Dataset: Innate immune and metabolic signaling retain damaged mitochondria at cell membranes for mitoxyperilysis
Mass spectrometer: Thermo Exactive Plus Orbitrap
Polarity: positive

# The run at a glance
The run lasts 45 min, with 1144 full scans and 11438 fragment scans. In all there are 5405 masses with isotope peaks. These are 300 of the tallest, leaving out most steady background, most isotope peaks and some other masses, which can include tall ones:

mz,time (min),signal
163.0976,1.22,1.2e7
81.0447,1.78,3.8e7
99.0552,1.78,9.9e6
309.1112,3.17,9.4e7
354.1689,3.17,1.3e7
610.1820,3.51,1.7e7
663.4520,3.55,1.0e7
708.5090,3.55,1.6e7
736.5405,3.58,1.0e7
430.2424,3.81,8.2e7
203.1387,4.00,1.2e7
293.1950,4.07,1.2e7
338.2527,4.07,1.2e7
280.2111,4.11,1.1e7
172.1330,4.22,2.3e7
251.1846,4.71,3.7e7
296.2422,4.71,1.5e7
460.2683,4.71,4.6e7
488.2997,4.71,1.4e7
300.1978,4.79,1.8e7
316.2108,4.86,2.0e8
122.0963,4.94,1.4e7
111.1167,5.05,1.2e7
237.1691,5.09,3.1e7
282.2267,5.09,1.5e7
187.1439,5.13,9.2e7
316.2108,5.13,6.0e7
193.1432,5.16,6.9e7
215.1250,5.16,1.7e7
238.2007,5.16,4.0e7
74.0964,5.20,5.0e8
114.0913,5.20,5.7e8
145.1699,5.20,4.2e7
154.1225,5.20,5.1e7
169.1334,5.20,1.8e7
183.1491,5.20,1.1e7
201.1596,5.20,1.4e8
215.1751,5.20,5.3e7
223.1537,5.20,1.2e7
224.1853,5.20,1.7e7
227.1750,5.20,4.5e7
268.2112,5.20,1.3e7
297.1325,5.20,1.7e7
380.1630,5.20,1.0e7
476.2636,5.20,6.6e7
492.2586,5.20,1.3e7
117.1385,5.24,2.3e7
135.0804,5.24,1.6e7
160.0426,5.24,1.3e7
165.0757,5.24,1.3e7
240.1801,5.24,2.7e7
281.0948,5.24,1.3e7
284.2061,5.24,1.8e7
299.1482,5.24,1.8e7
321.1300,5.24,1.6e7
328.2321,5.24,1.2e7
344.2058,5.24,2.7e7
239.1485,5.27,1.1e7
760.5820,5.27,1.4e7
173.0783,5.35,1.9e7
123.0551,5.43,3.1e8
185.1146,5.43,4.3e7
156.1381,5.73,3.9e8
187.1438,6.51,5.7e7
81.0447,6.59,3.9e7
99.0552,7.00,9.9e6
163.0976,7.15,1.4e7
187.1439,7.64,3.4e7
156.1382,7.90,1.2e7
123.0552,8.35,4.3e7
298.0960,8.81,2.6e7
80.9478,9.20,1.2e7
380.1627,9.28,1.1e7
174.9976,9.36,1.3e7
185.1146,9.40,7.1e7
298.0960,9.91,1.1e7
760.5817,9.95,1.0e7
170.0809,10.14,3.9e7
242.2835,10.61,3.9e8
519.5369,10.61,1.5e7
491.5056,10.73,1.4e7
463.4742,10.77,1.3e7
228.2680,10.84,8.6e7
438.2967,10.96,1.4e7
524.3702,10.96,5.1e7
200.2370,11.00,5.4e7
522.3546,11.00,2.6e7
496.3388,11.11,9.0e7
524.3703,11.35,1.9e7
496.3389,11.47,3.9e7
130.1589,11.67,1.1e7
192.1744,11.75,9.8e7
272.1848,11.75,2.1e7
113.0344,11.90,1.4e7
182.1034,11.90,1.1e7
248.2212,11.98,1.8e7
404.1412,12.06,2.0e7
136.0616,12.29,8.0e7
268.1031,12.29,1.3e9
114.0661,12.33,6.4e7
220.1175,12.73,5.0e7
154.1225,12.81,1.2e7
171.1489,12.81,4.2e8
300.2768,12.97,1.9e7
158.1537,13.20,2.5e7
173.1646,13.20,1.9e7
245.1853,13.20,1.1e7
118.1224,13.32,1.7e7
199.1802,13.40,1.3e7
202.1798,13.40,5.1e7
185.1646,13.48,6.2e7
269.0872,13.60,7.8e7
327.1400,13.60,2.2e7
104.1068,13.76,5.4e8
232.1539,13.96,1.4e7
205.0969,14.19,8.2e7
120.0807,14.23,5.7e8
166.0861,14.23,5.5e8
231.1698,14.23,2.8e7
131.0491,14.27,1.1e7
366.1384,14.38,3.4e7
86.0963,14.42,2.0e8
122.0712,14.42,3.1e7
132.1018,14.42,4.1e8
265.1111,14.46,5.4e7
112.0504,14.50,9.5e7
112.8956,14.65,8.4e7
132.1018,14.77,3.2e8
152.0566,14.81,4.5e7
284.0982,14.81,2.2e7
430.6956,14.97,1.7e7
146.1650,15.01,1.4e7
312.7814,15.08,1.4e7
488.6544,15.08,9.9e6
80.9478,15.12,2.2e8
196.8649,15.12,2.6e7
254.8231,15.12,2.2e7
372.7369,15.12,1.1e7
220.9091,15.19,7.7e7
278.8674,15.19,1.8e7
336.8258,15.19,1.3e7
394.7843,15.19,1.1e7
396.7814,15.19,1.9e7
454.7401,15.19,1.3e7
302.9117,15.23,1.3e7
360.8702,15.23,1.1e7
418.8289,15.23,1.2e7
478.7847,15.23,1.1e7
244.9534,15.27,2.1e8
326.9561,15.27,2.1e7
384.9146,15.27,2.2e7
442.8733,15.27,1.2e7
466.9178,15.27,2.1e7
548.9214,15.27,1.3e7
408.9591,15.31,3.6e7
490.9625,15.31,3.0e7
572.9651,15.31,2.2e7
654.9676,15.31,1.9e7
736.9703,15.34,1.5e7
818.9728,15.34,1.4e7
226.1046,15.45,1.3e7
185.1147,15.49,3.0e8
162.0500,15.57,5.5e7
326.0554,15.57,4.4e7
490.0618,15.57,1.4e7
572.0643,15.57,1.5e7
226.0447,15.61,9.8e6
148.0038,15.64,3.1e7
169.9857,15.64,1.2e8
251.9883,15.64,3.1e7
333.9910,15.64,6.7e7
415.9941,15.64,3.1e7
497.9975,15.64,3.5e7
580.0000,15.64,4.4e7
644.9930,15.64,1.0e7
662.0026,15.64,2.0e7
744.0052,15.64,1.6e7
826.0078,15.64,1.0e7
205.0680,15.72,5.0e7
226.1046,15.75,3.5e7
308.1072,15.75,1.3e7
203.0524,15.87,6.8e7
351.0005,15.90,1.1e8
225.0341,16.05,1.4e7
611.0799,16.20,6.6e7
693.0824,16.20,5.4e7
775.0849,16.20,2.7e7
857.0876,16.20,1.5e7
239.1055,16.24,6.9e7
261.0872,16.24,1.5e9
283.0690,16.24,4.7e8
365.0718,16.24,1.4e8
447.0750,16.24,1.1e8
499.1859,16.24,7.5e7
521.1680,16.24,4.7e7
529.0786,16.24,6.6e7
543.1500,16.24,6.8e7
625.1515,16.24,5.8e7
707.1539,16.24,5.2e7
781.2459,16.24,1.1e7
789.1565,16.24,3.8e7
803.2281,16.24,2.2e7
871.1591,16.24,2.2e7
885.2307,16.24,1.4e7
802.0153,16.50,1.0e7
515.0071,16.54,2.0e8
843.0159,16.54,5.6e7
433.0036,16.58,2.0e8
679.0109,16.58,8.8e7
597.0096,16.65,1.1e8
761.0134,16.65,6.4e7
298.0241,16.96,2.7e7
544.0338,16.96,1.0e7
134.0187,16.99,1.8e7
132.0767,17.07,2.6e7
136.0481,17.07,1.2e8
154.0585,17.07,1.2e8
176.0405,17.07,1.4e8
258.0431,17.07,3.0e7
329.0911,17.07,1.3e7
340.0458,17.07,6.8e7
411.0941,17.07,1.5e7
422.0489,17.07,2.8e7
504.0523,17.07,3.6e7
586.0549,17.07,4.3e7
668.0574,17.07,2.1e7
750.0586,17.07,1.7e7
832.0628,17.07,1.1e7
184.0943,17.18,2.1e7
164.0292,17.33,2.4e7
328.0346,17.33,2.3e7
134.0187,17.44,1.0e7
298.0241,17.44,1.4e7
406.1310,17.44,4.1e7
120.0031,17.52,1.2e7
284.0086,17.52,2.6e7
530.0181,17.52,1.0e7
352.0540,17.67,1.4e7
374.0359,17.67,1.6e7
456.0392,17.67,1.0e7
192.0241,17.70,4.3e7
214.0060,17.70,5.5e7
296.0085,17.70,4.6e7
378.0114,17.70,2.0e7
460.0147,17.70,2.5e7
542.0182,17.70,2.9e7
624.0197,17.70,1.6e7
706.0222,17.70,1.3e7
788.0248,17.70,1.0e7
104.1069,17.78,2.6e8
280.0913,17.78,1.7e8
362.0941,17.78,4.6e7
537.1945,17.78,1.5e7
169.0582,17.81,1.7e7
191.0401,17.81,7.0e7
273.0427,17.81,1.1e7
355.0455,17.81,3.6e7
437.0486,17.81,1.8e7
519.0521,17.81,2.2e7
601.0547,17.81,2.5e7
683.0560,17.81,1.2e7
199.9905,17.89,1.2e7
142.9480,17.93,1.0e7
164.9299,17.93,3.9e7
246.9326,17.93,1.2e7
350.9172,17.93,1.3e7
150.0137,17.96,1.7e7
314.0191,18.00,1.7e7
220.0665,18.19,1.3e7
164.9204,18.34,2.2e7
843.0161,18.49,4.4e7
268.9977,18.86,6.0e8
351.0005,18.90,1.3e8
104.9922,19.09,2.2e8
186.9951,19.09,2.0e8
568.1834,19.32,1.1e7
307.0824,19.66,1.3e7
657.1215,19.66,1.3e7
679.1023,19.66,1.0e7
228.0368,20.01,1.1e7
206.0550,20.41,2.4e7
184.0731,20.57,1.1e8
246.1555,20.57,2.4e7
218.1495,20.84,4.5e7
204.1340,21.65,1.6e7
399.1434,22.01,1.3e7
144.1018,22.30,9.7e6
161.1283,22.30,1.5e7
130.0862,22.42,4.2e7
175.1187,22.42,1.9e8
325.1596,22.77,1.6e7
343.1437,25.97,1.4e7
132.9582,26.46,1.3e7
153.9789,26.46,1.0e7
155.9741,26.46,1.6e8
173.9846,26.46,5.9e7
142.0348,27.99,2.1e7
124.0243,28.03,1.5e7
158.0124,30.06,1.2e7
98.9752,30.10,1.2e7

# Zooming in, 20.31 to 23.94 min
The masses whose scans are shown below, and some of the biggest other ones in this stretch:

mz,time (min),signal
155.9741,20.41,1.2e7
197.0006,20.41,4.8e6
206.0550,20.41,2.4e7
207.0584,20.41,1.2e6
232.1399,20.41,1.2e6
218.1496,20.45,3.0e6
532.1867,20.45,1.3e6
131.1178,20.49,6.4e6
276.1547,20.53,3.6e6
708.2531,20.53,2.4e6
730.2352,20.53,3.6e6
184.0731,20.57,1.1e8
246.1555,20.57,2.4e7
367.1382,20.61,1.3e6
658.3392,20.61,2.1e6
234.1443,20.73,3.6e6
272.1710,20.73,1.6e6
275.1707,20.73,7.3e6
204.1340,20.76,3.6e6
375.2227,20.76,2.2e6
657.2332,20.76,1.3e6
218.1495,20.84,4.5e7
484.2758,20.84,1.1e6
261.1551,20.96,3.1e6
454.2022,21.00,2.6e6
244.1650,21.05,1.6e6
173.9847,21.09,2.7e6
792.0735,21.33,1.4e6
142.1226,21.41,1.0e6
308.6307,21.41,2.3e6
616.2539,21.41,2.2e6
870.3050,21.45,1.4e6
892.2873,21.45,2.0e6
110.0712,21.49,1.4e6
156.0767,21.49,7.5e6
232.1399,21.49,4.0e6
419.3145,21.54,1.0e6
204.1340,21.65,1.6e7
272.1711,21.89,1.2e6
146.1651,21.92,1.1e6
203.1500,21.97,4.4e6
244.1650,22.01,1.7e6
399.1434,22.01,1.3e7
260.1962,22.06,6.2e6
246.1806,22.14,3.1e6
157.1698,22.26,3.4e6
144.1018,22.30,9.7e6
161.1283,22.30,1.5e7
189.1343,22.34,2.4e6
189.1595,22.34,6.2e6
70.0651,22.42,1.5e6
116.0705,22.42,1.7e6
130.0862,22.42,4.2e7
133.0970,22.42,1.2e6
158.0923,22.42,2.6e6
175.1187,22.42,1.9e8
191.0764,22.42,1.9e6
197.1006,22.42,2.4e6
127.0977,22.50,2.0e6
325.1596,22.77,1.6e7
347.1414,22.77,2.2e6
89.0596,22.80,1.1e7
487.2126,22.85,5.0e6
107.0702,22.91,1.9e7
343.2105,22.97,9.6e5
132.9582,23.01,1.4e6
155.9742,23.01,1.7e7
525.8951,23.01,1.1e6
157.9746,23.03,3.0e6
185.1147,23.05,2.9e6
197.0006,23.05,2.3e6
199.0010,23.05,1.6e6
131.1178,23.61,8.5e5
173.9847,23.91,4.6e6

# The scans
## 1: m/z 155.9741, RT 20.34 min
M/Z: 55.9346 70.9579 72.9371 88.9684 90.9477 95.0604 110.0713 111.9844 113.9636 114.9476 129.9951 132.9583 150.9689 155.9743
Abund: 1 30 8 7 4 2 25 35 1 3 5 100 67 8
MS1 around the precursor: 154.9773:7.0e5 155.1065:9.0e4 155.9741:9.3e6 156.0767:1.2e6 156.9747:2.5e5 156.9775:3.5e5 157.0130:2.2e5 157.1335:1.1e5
Likely inorganic or metal-containing ion.

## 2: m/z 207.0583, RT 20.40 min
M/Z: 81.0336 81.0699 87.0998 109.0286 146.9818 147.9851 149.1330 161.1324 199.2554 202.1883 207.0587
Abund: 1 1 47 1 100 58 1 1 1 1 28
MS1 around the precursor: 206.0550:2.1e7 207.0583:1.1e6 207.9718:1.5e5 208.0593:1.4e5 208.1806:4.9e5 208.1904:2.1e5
Composition C5H14NNaO4P+; not identified further. What was isolated is the M+1 isotope of that ion.

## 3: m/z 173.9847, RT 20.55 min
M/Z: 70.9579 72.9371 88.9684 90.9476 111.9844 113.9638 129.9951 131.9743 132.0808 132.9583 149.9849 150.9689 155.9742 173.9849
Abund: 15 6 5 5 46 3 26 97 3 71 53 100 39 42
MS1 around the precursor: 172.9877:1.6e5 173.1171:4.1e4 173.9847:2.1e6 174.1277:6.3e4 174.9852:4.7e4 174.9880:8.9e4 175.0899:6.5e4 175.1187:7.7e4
Likely inorganic or metal-containing ion.

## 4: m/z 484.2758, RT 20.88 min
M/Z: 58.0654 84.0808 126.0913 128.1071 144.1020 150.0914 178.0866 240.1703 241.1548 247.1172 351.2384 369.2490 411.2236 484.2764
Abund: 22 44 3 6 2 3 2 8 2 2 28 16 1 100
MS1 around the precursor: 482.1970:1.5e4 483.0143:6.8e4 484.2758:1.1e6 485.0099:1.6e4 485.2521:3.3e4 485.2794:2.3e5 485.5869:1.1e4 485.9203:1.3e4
Low-mass fragments fit 150.0914 C9H12NO+, 128.1071 C7H14NO+, 126.0913 C7H12NO+, 84.0808 C5H10N+, 58.0654 C3H8N+. Possible markers: 84.0808 (lysine or pipecolate immonium). Tentative formulas, best first: C21H42NO11+ 0.18. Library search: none.

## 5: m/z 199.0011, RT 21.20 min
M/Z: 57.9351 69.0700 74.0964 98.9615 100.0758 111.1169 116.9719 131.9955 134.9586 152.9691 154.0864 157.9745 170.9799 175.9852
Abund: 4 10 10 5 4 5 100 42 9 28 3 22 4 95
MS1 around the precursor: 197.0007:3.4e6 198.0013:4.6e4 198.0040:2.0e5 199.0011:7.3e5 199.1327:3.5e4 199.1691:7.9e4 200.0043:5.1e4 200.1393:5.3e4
Likely inorganic or metal-containing ion.

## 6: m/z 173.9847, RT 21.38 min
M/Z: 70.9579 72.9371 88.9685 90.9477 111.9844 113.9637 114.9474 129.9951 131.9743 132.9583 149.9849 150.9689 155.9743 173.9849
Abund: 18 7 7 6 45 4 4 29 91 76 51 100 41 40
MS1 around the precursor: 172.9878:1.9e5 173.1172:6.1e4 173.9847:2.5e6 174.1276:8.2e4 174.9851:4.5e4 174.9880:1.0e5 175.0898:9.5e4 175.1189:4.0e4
Likely inorganic or metal-containing ion.

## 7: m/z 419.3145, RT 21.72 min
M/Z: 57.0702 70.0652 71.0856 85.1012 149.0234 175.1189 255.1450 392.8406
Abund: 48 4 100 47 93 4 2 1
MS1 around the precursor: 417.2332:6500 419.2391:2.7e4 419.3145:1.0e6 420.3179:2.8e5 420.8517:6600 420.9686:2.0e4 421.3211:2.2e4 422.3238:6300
Best formula C26H42O4 as [M+H]+; not identified further.
Assigned peaks:
- 149.0234 C8H5O3+
- 85.1012 C6H13+
- 71.0856 C5H11+
- 57.0702 C4H9+

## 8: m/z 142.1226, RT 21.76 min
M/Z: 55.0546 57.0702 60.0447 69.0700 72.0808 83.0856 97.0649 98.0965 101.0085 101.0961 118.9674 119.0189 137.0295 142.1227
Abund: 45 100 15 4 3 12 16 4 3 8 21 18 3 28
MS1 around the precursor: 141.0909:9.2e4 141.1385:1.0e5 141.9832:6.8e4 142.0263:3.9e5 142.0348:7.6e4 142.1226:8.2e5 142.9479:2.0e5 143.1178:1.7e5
Composition C8H16NO+; not identified further.
Assigned peaks:
- 142.1227 C8H16NO+ (precursor)
- 101.0961 C6H13O+ (loss of C2H3N)
- 97.0649 C6H9O+ (loss of C2H7N)
- 83.0856 C6H11+ (loss of C2H5NO)
- 60.0447 C2H6NO+ (loss of C6H10)
- 57.0702 C4H9+ (loss of C4H7NO)
- 55.0546 C4H7+ (loss of C4H9NO)

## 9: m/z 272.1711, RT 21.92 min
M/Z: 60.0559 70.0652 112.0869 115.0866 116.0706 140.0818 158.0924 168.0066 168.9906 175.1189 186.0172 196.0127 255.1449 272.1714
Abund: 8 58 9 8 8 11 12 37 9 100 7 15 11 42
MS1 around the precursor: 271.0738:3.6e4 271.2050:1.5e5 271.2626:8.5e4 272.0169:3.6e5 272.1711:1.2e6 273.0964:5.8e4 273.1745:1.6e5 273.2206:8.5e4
Likely formula C11H21N5O3 ([M+H]+, ion C11H22N5O3+). Likely class: Carboxylic acids and derivatives.
Candidates for C11H21N5O3 [M+H]+, with the chance of each:
- NC(N)=NCCCC(N)C(=O)N1CCCC1C(=O)O 19%
- Prolylarginine, N=C(N)NCCCC(NC(=O)C1CCCN1)C(=O)O 13%
- none of these 68%
Assigned peaks:
- 272.1714 C11H22N5O3+ (precursor)
- 255.1449 C11H19N4O3+ (loss of NH3)
- 175.1189 C6H15N4O2+ (loss of C5H7NO)
- 158.0924 C6H12N3O2+
- 140.0818 C6H10N3O+
- 116.0706 C5H10NO2+
- 115.0866 C5H11N2O+
- 112.0869 C5H10N3+
- 70.0652 C4H8N+

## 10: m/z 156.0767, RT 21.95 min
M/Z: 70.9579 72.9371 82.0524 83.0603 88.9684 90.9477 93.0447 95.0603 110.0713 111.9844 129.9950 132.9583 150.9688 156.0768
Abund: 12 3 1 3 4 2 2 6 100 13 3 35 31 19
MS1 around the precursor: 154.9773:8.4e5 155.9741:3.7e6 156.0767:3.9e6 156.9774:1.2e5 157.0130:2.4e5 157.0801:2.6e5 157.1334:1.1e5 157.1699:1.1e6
Tentatively histidine, NC(Cc1c[nH]cn1)C(=O)O (C6H9N3O2, [M+H]+). Likely class: Carboxylic acids and derivatives. The spectrum may be mixed.
Candidates for C6H9N3O2 [M+H]+, with the chance of each:
- histidine, NC(Cc1c[nH]cn1)C(=O)O 67%
- none of these 33%
Assigned peaks:
- 156.0768 C6H10N3O2+ (precursor)
- 110.0713 C5H8N3+ (loss of CH2O2)
- 95.0603 C5H7N2+ (loss of CH3NO2)

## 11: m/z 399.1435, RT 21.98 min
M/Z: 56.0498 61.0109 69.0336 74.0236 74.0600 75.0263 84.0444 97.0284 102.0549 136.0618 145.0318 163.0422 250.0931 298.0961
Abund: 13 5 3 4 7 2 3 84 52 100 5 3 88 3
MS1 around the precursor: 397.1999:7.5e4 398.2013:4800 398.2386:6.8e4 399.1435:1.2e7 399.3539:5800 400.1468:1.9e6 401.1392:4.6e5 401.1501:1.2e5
[M+H]+, C15H22N6O5S, C[S+](CCC(N)C(=O)[O-])CC1OC(n2cnc3c(N)ncnc32)C(O)C1O, S-adenosyl-L-methionine [level 2]. Compound class: Nucleosides, nucleotides, and analogues / 5-deoxyribonucleosides.
Assigned peaks:
- 298.0961 C11H16N5O3S+
- 250.0931 C10H12N5O3+
- 163.0422 C6H11O3S+
- 145.0318 C6H9O2S+
- 136.0618 C5H6N5+ protonated adenine
- 102.0549 C4H8NO2+
- 97.0284 C5H5O2+
- 84.0444 C4H6NO+
- 74.0600 C3H8NO+
- 74.0236 C2H4NO2+
- 69.0336 C4H5O+
- 61.0109 C2H5S+
- 56.0498 C3H6N+

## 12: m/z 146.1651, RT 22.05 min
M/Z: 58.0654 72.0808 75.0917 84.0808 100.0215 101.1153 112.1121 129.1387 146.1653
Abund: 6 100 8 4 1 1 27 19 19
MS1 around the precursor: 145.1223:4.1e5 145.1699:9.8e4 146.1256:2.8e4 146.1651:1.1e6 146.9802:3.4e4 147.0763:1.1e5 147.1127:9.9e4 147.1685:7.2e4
[M+H]+, C7H19N3, NCCCCNCCCN, spermidine [level 2]. Belongs to Organonitrogen compounds.
Assigned peaks:
- 146.1653 C7H20N3+ (precursor)
- 129.1387 C7H17N2+ (loss of NH3)
- 75.0917 C3H11N2+ (loss of C4H9N)
- 72.0808 C4H10N+ (loss of C3H10N2)
- 58.0654 C3H8N+ (loss of C4H12N2)

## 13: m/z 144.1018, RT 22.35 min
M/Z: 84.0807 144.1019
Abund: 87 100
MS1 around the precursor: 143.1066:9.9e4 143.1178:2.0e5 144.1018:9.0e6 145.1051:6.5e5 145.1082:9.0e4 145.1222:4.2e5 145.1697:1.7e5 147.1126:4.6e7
Composition C7H14NO2+; not identified further. A better scan would help confirm this.
Assigned peaks:
- 144.1019 C7H14NO2+ (precursor)
- 84.0807 C5H10N+ (loss of C2H4O2)

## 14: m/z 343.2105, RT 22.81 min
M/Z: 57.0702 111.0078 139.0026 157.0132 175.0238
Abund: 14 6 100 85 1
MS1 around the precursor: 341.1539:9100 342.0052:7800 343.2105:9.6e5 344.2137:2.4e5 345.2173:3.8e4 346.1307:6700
Tentatively tributyl (Z)-prop-1-ene-1,2,3-tricarboxylate, CCCCOC(=O)C=C(CC(=O)OCCCC)C(=O)OCCCC or a related isomer (C18H30O6, [M+H]+). Likely class: Carboxylic acids and derivatives.
Assigned peaks:
- 157.0132 C6H5O5+
- 111.0078 C5H3O3+
- 57.0702 C4H9+

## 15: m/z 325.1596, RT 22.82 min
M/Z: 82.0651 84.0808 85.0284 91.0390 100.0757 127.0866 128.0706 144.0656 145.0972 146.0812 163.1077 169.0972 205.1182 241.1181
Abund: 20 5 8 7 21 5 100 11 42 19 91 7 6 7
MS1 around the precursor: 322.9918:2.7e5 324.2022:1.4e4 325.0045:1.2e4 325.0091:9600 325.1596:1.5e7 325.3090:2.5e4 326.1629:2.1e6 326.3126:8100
[M+H]+ of C12H24N2O8; probably 5-(beta-galactosyloxy)-lysine, NCC(CCC(N)C(=O)O)OC1OC(CO)C(O)C(O)C1O or a near isomer. Likely class: Fatty Acyls.
Assigned peaks:
- 241.1181 C11H17N2O4+
- 205.1182 C8H17N2O4+
- 169.0972 C8H13N2O2+
- 163.1077 C6H15N2O3+
- 146.0812 C6H12NO3+
- 145.0972 C6H13N2O2+
- 144.0656 C6H10NO3+
- 128.0706 C6H10NO2+
- 127.0866 C6H11N2O+
- 100.0757 C5H10NO+
- 91.0390 C3H7O3+
- 85.0284 C4H5O2+
- 84.0808 C5H10N+
- 82.0651 C5H8N+

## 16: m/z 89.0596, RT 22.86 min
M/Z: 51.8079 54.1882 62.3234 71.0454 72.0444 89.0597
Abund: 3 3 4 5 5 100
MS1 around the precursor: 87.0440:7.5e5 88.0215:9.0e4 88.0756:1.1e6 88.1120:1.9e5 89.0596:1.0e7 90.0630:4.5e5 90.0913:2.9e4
Tentative composition C4H9O2+. Another ion of the same compound would help confirm this.

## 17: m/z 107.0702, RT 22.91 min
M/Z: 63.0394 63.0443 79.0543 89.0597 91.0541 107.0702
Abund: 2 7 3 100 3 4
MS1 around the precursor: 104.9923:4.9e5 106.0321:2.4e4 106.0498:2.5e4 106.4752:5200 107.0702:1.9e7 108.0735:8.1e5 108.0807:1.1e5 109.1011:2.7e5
Likely Diethylene glycol, OCCOCCO (C4H10O3, [M+H]+). Likely class: Organooxygen compounds.
Candidates for C4H10O3 [M+H]+, with the chance of each:
- Diethylene glycol, OCCOCCO 71%
- none of these 29%
Assigned peaks:
- 107.0702 C4H11O3+ (precursor)
- 89.0597 C4H9O2+ (loss of H2O)
- 63.0443 C2H7O2+ (loss of C2H4O)

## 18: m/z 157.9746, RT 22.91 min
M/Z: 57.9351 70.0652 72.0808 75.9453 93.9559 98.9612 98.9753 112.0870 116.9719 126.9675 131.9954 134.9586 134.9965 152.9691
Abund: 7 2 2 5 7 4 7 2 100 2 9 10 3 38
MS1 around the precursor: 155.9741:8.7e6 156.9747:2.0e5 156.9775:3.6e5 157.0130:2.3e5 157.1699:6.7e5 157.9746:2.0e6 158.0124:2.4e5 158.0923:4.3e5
Likely inorganic or metal-containing ion.

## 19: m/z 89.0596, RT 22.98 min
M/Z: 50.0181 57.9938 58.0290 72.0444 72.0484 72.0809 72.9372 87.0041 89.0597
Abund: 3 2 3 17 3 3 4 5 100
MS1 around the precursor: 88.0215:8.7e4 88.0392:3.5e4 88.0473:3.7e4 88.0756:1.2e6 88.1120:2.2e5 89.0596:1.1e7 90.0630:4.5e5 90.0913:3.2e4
Tentative composition C4H9O2+. Another ion of the same compound would help confirm this.

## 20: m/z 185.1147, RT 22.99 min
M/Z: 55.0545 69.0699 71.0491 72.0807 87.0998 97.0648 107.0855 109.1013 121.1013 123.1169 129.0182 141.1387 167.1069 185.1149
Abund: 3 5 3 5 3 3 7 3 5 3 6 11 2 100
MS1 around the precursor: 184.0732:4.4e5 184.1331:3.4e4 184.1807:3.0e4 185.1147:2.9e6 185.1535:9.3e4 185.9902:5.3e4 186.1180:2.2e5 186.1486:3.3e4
Formula: undetermined. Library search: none.

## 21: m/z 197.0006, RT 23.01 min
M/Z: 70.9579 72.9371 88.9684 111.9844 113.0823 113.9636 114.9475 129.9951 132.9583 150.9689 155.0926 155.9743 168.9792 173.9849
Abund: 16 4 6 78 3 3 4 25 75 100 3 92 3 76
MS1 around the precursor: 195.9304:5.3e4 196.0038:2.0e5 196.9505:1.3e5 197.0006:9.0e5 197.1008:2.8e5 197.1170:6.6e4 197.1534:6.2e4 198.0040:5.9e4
Likely inorganic or metal-containing ion.

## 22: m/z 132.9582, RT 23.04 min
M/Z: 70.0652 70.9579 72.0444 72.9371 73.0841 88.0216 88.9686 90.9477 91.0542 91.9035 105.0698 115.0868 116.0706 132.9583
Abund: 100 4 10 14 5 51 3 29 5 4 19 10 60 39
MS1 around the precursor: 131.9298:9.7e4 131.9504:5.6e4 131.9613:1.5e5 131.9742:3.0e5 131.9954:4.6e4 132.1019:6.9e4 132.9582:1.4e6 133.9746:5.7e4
Neutral losses: C2H2O to 90.9477, C2H4O2 to 72.9371. Formula: undetermined. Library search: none.

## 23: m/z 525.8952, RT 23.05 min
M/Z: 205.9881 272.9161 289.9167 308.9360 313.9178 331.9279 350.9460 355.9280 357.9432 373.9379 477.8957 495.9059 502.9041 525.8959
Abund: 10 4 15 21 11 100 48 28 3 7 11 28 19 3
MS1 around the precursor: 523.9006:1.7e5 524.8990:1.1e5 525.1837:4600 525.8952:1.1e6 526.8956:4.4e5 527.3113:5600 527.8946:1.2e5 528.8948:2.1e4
Likely inorganic or metal-containing ion.

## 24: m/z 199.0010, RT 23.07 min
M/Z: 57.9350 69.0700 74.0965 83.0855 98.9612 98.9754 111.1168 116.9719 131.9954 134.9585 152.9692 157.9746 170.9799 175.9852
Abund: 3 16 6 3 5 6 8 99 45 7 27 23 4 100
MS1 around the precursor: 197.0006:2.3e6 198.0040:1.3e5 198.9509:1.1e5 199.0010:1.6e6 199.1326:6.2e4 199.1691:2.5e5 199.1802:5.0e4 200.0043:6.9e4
Likely inorganic or metal-containing ion.

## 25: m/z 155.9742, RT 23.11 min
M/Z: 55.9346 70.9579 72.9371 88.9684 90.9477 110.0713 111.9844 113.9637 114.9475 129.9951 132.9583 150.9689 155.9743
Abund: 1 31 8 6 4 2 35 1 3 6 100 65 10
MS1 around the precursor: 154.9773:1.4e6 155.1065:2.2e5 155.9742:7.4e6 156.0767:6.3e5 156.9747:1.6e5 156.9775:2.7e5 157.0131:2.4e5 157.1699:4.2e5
Likely inorganic or metal-containing ion.

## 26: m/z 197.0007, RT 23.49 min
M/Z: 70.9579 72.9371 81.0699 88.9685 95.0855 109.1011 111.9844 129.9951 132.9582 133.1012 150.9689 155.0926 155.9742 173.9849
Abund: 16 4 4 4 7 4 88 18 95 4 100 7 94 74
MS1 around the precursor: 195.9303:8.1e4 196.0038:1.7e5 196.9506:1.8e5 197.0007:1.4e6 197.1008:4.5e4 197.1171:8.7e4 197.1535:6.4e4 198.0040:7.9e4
Likely inorganic or metal-containing ion.

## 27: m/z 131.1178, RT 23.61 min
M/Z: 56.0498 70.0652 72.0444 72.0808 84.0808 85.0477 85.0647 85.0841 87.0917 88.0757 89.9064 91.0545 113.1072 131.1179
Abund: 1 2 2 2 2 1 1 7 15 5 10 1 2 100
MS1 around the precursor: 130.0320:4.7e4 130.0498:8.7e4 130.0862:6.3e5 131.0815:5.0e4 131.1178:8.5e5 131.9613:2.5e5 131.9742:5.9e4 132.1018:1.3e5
Likely formula C6H14N2O ([M+H]+, ion C6H15N2O+).
Candidates for C6H14N2O [M+H]+, with the chance of each:
- 1-Piperazineethanol, OCCN1CCNCC1 28%
- none of these 72%
Assigned peaks:
- 131.1179 C6H15N2O+ (precursor)
- 113.1072 C6H13N2+ (loss of H2O)
- 88.0757 C4H10NO+ (loss of C2H5N)
- 87.0917 C4H11N2+ (loss of C2H4O)
- 85.0647 C5H9O+ (loss of CH6N2)
- 84.0808 C5H10N+ (loss of CH5NO)
- 72.0808 C4H10N+ (loss of C2H5NO)
- 72.0444 C3H6NO+ (loss of C3H9N)
- 70.0652 C4H8N+ (loss of C2H7NO)
- 56.0498 C3H6N+ (loss of C3H9NO)

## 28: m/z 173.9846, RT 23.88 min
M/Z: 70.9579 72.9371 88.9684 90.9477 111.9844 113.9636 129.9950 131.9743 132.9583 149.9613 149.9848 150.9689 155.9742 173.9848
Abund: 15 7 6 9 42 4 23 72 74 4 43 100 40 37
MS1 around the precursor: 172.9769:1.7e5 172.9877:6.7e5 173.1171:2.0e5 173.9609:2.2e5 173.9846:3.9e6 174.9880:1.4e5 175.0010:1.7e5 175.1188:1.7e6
Likely inorganic or metal-containing ion.

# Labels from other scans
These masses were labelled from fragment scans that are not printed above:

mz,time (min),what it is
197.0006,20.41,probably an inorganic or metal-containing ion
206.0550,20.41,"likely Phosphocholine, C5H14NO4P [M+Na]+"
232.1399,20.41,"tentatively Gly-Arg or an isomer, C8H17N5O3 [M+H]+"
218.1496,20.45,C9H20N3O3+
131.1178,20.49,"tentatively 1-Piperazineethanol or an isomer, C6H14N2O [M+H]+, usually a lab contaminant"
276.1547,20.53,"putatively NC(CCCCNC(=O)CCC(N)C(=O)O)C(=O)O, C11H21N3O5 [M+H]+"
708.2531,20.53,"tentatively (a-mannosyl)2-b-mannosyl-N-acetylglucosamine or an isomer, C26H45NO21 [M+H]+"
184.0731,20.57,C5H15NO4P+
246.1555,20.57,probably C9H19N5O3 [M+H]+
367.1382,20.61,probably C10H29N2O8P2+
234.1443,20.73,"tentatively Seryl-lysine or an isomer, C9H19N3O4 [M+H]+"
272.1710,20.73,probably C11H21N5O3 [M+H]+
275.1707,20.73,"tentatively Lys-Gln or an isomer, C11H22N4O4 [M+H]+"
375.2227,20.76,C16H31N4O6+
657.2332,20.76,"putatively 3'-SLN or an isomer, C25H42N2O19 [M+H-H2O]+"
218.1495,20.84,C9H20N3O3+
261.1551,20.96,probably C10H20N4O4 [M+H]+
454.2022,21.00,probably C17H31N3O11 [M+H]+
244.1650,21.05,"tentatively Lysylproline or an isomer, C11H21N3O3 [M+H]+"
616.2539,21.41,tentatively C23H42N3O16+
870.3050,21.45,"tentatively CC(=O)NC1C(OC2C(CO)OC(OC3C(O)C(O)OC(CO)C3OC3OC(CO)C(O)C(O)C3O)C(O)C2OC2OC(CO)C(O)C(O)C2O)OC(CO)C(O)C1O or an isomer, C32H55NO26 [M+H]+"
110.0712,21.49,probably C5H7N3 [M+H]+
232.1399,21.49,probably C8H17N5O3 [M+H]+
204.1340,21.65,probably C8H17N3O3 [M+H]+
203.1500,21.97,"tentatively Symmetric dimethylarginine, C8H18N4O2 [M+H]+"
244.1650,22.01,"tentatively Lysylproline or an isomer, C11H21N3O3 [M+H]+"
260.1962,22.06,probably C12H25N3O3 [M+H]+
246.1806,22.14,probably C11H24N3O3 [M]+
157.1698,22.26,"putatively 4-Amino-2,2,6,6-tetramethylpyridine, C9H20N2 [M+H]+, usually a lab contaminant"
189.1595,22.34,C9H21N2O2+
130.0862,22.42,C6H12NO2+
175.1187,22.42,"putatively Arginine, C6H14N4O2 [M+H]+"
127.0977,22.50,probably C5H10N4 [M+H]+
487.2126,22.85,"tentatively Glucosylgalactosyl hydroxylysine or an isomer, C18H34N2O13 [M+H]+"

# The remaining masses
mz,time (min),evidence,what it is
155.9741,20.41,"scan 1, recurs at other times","probably an inorganic or metal-containing ion (perhaps background, or a peak's tail)"
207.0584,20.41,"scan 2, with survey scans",probably an isotope peak of 206.0550
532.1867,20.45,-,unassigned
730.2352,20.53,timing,probably [M+Na]+ of the molecule that gives 708.2531 (tentatively (a-mannosyl)2-b-mannosyl-N-acetylglucosamine or an isomer)
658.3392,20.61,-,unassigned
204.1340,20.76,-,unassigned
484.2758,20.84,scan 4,unassigned
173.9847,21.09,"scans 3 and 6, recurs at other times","probably an inorganic or metal-containing ion (perhaps background, or a peak's tail)"
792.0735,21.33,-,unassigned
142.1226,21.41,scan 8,C8H16NO+
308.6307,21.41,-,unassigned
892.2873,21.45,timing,probably [M+Na]+ of the molecule that gives 870.3050 (C32H55NO26)
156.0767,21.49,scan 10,"tentatively histidine, C6H9N3O2 [M+H]+ (the spectrum may be mixed)"
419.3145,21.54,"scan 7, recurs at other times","probably C26H42O4 [M+H]+ (perhaps background, or a peak's tail)"
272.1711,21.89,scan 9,probably C11H21N5O3 [M+H]+
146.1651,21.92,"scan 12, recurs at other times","putatively spermidine, C7H19N3 [M+H]+ (perhaps background, or a peak's tail)"
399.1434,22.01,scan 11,"putatively S-adenosyl-L-methionine, C15H22N6O5S [M+H]+"
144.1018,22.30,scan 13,probably C7H14NO2+
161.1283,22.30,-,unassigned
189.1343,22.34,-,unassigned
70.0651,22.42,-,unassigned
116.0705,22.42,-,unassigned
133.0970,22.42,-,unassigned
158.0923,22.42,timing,probably [M+H-NH3]+ of the molecule that gives 175.1187 (putatively Arginine)
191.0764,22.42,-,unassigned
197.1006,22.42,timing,probably [M+Na]+ of the molecule that gives 175.1187 (putatively Arginine)
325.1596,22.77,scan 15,"likely 5-(beta-galactosyloxy)-lysine or an isomer, C12H24N2O8 [M+H]+"
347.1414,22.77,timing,probably [M+Na]+ of the molecule that gives 325.1596 (likely 5-(beta-galactosyloxy)-lysine or an isomer)
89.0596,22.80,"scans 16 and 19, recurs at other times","tentatively C4H9O2+ (perhaps background, or a peak's tail)"
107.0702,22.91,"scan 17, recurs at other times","likely Diethylene glycol, C4H10O3 [M+H]+, usually a lab contaminant (perhaps background, or a peak's tail)"
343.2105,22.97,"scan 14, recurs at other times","tentatively tributyl (Z)-prop-1-ene-1,2,3-tricarboxylate or an isomer, C18H30O6 [M+H]+, usually a lab contaminant (perhaps background, or a peak's tail)"
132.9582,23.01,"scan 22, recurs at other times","unassigned (perhaps background, or a peak's tail)"
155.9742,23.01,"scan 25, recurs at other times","probably an inorganic or metal-containing ion (perhaps background, or a peak's tail)"
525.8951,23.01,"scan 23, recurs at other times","probably an inorganic or metal-containing ion (perhaps background, or a peak's tail)"
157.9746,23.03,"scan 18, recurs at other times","probably an inorganic or metal-containing ion (perhaps background, or a peak's tail)"
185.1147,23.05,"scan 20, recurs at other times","unassigned (perhaps background, or a peak's tail)"
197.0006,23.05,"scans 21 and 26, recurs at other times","probably an inorganic or metal-containing ion (perhaps background, or a peak's tail)"
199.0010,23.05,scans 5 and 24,probably an inorganic or metal-containing ion
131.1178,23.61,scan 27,probably C6H14N2O [M+H]+
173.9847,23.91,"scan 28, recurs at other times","probably an inorganic or metal-containing ion (perhaps background, or a peak's tail)"

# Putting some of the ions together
- At 20.53 min, 2 masses probably come from one molecule, tentatively (a-mannosyl)2-b-mannosyl-N-acetylglucosamine or an isomer (C26H45NO21): 708.2531 [M+H]+ and 730.2352 [M+Na]+.
- At 21.45 min, 2 masses probably come from one molecule, tentatively CC(=O)NC1C(OC2C(CO)OC(OC3C(O)C(O)OC(CO)C3OC3OC(CO)C(O)C(O)C3O)C(O)C2OC2OC(CO)C(O)C(O)C2O)OC(CO)C(O)C1O or an isomer (C32H55NO26): 870.3050 [M+H]+ and 892.2873 [M+Na]+.
- At 22.42 min, 3 masses probably come from one molecule, putatively Arginine (C6H14N4O2): 175.1187 [M+H]+, 197.1006 [M+Na]+ and 158.0923 [M+H-NH3]+.
- At 22.77 min, 2 masses probably come from one molecule, likely 5-(beta-galactosyloxy)-lysine or an isomer (C12H24N2O8): 325.1596 [M+H]+ and 347.1414 [M+Na]+.